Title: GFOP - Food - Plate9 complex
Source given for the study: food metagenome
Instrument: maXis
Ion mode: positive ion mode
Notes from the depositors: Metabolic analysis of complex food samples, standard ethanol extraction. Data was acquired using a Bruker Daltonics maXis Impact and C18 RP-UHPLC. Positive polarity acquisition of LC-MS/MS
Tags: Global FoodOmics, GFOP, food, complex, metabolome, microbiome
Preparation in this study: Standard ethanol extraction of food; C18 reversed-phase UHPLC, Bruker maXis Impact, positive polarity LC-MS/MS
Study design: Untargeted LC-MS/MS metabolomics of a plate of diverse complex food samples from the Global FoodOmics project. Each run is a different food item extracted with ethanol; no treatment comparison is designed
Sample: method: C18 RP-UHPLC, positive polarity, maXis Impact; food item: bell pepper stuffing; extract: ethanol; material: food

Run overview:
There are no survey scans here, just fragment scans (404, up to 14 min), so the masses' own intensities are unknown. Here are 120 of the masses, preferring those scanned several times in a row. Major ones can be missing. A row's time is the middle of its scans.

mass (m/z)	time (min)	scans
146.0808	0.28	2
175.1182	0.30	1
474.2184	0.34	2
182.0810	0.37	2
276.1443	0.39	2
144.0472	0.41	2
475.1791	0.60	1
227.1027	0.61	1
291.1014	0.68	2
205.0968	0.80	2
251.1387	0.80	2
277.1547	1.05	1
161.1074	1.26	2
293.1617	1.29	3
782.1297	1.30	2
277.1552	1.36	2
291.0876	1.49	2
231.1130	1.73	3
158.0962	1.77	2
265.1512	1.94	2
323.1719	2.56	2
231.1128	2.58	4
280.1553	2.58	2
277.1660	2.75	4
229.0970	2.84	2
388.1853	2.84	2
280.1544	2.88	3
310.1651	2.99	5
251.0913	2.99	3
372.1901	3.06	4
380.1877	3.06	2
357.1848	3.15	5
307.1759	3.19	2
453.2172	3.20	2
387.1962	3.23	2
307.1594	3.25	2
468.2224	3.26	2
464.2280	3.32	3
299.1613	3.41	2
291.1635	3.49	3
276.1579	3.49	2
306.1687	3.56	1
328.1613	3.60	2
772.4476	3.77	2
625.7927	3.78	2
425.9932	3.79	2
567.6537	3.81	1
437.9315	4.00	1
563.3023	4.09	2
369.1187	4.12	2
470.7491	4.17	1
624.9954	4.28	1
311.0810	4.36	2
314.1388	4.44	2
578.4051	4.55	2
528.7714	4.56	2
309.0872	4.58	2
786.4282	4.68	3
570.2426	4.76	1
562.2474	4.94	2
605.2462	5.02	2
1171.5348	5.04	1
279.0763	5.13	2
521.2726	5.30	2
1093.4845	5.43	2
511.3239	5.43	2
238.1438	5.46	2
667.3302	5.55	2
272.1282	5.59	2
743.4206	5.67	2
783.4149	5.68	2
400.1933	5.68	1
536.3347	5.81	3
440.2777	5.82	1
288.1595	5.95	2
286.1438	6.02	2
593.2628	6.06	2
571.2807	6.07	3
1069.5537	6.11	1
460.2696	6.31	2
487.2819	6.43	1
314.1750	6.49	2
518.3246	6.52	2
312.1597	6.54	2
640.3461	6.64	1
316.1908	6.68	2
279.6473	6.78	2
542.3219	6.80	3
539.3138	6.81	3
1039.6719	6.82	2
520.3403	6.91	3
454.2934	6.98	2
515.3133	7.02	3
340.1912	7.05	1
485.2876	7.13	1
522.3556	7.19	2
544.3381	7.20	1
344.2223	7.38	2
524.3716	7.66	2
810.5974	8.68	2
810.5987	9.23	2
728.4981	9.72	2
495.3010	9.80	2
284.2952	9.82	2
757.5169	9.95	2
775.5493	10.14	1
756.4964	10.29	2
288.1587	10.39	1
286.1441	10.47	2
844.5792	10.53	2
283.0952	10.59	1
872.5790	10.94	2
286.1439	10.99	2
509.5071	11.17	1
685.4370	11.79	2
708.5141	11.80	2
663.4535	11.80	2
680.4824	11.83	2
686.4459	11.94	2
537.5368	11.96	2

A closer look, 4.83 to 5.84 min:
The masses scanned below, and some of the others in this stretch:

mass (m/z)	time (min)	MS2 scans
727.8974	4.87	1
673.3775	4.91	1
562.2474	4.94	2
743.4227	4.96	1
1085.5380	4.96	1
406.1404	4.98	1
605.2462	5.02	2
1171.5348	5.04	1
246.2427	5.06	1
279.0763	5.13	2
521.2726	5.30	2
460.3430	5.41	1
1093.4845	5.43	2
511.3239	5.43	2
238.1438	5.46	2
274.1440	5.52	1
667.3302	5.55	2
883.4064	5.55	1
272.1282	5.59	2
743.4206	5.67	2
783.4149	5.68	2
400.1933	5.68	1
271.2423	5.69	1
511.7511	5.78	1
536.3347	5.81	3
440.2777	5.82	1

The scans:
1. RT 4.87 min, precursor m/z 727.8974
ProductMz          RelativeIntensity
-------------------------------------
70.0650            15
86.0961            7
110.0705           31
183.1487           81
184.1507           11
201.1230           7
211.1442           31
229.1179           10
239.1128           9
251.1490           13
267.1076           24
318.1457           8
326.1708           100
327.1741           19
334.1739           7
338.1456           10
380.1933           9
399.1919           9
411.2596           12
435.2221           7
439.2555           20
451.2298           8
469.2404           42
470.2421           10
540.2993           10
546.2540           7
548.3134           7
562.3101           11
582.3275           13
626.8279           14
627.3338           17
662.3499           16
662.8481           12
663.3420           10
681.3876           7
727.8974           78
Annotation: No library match. Formula: undetermined. By mass alone: 110.0705 C5H8N3+, 86.0961 C5H12N+, 70.0650 C4H8N+. Possible markers: 110.0705 (histidine immonium).

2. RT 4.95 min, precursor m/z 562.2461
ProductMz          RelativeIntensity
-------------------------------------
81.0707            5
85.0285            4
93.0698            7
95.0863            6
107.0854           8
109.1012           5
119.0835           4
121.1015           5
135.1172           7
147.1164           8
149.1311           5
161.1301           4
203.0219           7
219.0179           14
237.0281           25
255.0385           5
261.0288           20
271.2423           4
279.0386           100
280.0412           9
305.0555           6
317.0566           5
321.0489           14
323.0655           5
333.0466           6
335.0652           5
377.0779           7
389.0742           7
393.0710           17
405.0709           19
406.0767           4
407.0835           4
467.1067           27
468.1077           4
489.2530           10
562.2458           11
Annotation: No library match. Formula: undetermined. By mass alone: 147.1164 C11H15+, 109.1012 C8H13+, 107.0854 C8H11+, 93.0698 C7H9+.

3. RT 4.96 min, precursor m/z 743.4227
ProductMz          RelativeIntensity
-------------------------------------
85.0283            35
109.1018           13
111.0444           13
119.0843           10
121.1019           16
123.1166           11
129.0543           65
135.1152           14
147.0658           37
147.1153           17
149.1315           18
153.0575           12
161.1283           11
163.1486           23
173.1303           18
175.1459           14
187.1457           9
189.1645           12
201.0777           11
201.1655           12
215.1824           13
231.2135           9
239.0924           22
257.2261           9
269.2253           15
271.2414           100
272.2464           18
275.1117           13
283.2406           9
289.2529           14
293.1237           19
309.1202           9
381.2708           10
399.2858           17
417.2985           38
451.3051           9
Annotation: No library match. Formula: undetermined. By mass alone: 161.1283 C7H17N2O2+, 149.1315 C11H17+, 147.0658 C7H7N4+, 129.0543 C6H9O3+, 123.1166 C9H15+, 85.0283 C4H5O2+.

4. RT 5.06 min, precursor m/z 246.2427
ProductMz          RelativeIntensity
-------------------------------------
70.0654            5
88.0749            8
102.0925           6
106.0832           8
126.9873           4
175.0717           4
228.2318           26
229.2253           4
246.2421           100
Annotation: The ion is C14H32NO2+. Estimated probability 0.98. Class: Fatty Acyls. This scan alone may not settle the call.
Peaks:
- 228.2318 C14H30NO+ (H2O lost)
- 246.2421 C14H32NO2+ precursor

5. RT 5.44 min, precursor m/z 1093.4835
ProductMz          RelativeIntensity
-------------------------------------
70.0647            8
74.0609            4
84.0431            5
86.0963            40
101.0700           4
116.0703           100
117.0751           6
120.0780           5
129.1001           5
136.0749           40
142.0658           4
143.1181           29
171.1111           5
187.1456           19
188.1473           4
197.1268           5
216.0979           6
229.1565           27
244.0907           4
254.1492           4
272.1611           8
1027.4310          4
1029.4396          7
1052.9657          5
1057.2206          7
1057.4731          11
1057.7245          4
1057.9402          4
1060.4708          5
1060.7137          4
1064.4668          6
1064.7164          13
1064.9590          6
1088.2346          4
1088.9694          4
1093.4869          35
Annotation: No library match. Formula: undetermined. By mass alone: 143.1181 C7H15N2O+, 136.0749 C8H10NO+, 116.0703 C5H10NO2+, 86.0963 C5H12N+, 70.0647 C4H8N+. Possible markers: 136.0749 (tyrosine immonium), 86.0963 (leucine or isoleucine immonium).

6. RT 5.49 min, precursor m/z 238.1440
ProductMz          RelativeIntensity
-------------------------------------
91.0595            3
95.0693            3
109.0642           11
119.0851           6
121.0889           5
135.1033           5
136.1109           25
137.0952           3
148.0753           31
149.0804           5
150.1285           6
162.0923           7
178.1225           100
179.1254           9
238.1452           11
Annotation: C13H20NO3+; most likely C13H19NO3 as [M+H]+. No structure assigned. Estimated probability 0.84.
Peaks:
- 109.0642 C7H9O+
- 119.0851 C9H11+
- 136.1109 C9H14N+
- 148.0753 C9H10NO+ (C4H10O2 lost)
- 178.1225 C11H16NO+ (C2H4O2 lost)
- 238.1452 C13H20NO3+ precursor

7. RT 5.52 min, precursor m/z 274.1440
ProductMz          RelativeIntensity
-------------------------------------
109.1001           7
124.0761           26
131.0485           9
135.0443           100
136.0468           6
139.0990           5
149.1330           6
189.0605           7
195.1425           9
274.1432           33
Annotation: [M+H]+ of C16H19NO3, probably Piperamide-C5:1, O=C(C=CCCc1ccc2c(c1)OCO2)N1CCCC1. Estimated probability 0.70. Class: Benzodioxoles.
Structure candidates for C16H19NO3 [M+H]+, most likely first:
- Piperamide-C5:1, O=C(C=CCCc1ccc2c(c1)OCO2)N1CCCC1: 0.70
- something else: 0.30
Peaks:
- 109.1001 C8H13+
- 124.0761 C7H10NO+
- 131.0485 C9H7O+
- 135.0443 C8H7O2+ methylenedioxybenzyl or methoxybenzoyl
- 149.1330 C11H17+
- 274.1432 C16H20NO3+ precursor

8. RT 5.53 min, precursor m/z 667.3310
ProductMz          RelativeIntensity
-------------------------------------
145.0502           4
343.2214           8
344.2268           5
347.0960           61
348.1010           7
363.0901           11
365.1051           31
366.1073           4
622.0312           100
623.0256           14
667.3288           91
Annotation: C32H52NaO13+; most likely C32H52O13 as [M+Na]+. No structure assigned.

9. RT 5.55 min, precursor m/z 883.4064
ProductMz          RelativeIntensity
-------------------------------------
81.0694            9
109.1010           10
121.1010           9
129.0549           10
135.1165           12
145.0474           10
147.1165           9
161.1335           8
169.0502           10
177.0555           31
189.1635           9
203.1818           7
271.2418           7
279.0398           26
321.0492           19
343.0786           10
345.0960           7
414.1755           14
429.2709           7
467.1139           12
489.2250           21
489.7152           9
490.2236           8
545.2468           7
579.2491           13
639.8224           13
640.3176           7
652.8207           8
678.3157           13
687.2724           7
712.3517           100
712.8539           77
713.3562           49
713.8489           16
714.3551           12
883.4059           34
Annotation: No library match. Formula: undetermined. By mass alone: 169.0502 C9H5N4+, 147.1165 C11H15+, 135.1165 C10H15+, 121.1010 C9H13+, 109.1010 C8H13+, 81.0694 C6H9+.

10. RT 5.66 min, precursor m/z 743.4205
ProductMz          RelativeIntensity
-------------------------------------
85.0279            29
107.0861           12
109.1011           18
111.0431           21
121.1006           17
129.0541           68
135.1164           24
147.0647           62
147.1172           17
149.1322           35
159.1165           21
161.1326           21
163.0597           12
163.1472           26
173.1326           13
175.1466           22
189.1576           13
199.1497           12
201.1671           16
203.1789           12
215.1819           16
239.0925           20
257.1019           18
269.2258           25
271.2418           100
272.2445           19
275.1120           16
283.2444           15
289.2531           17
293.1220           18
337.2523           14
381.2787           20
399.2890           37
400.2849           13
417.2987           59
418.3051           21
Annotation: C38H63O14+; most likely C38H62O14 as [M+H]+. No structure assigned. Estimated probability 0.76. Class: Prenol lipids.
Peaks:
- 85.0279 C4H5O2+
- 107.0861 C8H11+
- 109.1011 C8H13+
- 111.0431 C6H7O2+
- 121.1006 C9H13+
- 129.0541 C6H9O3+
- 135.1164 C10H15+
- 147.0647 C6H11O4+
- 147.1172 C11H15+
- 149.1322 C11H17+
- 159.1165 C12H15+
- 161.1326 C12H17+
- 163.0597 C6H11O5+
- 163.1472 C12H19+
- 173.1326 C13H17+
- 203.1789 C15H23+
- 257.1019 C12H17O6+
- 269.2258 C20H29+
- 271.2418 C20H31+
- 275.1120 C12H19O7+
- 293.1220 C12H21O8+
- 337.2523 C24H33O+
- 381.2787 C26H37O2+
- 399.2890 C26H39O3+
- 417.2987 C26H41O4+
- 418.3051 C26H42O4+•

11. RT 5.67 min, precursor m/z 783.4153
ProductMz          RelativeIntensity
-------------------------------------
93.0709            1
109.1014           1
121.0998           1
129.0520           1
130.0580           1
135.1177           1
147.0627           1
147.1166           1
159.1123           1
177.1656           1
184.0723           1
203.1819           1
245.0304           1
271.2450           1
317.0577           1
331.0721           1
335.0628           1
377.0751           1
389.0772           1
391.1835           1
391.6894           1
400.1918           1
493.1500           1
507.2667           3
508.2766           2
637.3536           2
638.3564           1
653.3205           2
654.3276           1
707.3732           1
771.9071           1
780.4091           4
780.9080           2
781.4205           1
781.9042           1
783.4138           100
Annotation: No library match. Formula: undetermined. Mass differences fit C6H10O4 to 637.3536. By mass alone: 159.1123 C7H15N2O2+, 147.1166 C11H15+, 109.1014 C8H13+.

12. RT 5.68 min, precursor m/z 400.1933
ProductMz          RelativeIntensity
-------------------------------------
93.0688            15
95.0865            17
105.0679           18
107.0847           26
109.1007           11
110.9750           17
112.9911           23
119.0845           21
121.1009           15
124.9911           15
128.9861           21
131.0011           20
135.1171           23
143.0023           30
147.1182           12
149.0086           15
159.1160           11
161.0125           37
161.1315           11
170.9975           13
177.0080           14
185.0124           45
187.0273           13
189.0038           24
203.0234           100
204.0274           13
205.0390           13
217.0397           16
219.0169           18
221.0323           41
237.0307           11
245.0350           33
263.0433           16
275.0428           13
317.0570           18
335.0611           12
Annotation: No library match. Formula: undetermined. By mass alone: 161.1315 C12H17+, 159.1160 C12H15+, 121.1009 C9H13+, 109.1007 C8H13+, 107.0847 C8H11+.

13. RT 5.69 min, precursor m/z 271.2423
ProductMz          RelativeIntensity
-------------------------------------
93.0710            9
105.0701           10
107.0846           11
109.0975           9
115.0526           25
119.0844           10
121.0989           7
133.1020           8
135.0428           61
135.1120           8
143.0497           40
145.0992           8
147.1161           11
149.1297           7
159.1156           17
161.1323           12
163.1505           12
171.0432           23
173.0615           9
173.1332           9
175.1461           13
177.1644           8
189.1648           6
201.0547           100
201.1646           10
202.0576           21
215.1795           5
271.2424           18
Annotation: Ion formula probably C20H31+. The call may need more than this one scan. Much of the strong signal is not assigned to this ion.

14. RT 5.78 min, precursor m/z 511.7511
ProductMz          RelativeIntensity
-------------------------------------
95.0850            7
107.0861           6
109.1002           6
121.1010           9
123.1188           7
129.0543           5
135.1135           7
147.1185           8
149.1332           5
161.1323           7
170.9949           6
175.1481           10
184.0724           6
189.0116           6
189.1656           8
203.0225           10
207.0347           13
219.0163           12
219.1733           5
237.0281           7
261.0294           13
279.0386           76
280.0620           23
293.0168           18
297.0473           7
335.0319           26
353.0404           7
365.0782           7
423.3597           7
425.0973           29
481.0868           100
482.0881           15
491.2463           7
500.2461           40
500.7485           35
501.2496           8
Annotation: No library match. Formula: undetermined. By mass alone: 161.1323 C12H17+, 129.0543 C6H9O3+, 121.1010 C9H13+, 95.0850 C7H11+.

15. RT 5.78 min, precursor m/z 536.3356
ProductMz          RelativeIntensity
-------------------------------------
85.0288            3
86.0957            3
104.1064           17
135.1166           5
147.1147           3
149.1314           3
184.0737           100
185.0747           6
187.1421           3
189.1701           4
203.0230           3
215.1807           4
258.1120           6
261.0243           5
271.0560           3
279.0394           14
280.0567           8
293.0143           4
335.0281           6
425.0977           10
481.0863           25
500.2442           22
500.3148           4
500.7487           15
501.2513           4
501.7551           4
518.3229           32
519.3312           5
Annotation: Probably PC 18:1, C26H50NO8P, as [M+H]+. Estimated probability 0.80.
Peaks:
- 104.1064 C5H14NO+
- 135.1166 C10H15+
- 184.0737 C5H15NO4P+
- 258.1120 C15H16NO3+
- 280.0567 C9H15NO7P+
- 518.3229 C26H49NO7P+ (H2O lost)

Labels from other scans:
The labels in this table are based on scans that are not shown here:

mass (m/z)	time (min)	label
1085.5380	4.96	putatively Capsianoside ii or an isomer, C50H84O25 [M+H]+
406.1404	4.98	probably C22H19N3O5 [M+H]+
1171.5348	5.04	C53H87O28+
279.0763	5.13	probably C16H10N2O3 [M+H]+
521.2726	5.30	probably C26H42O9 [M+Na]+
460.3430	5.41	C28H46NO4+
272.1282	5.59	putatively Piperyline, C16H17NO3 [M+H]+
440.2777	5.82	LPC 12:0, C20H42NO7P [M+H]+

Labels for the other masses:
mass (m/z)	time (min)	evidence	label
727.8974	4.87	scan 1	unlabelled
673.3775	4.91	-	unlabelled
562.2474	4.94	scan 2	unlabelled
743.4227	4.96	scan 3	unlabelled
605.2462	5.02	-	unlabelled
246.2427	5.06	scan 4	probably C14H32NO2+
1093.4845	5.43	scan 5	unlabelled
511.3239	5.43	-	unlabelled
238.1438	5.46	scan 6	probably C13H19NO3 [M+H]+
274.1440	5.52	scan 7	likely Piperamide-C5:1, C16H19NO3 [M+H]+
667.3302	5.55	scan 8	probably C32H52O13 [M+Na]+
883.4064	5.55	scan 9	unlabelled
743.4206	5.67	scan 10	probably C38H62O14 [M+H]+
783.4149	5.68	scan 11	unlabelled
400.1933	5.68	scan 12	unlabelled
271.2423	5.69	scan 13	tentatively C20H31+ (the spectrum may be mixed)
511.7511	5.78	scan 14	unlabelled
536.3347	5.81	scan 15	likely PC 18:1, C26H50NO8P [M+H]+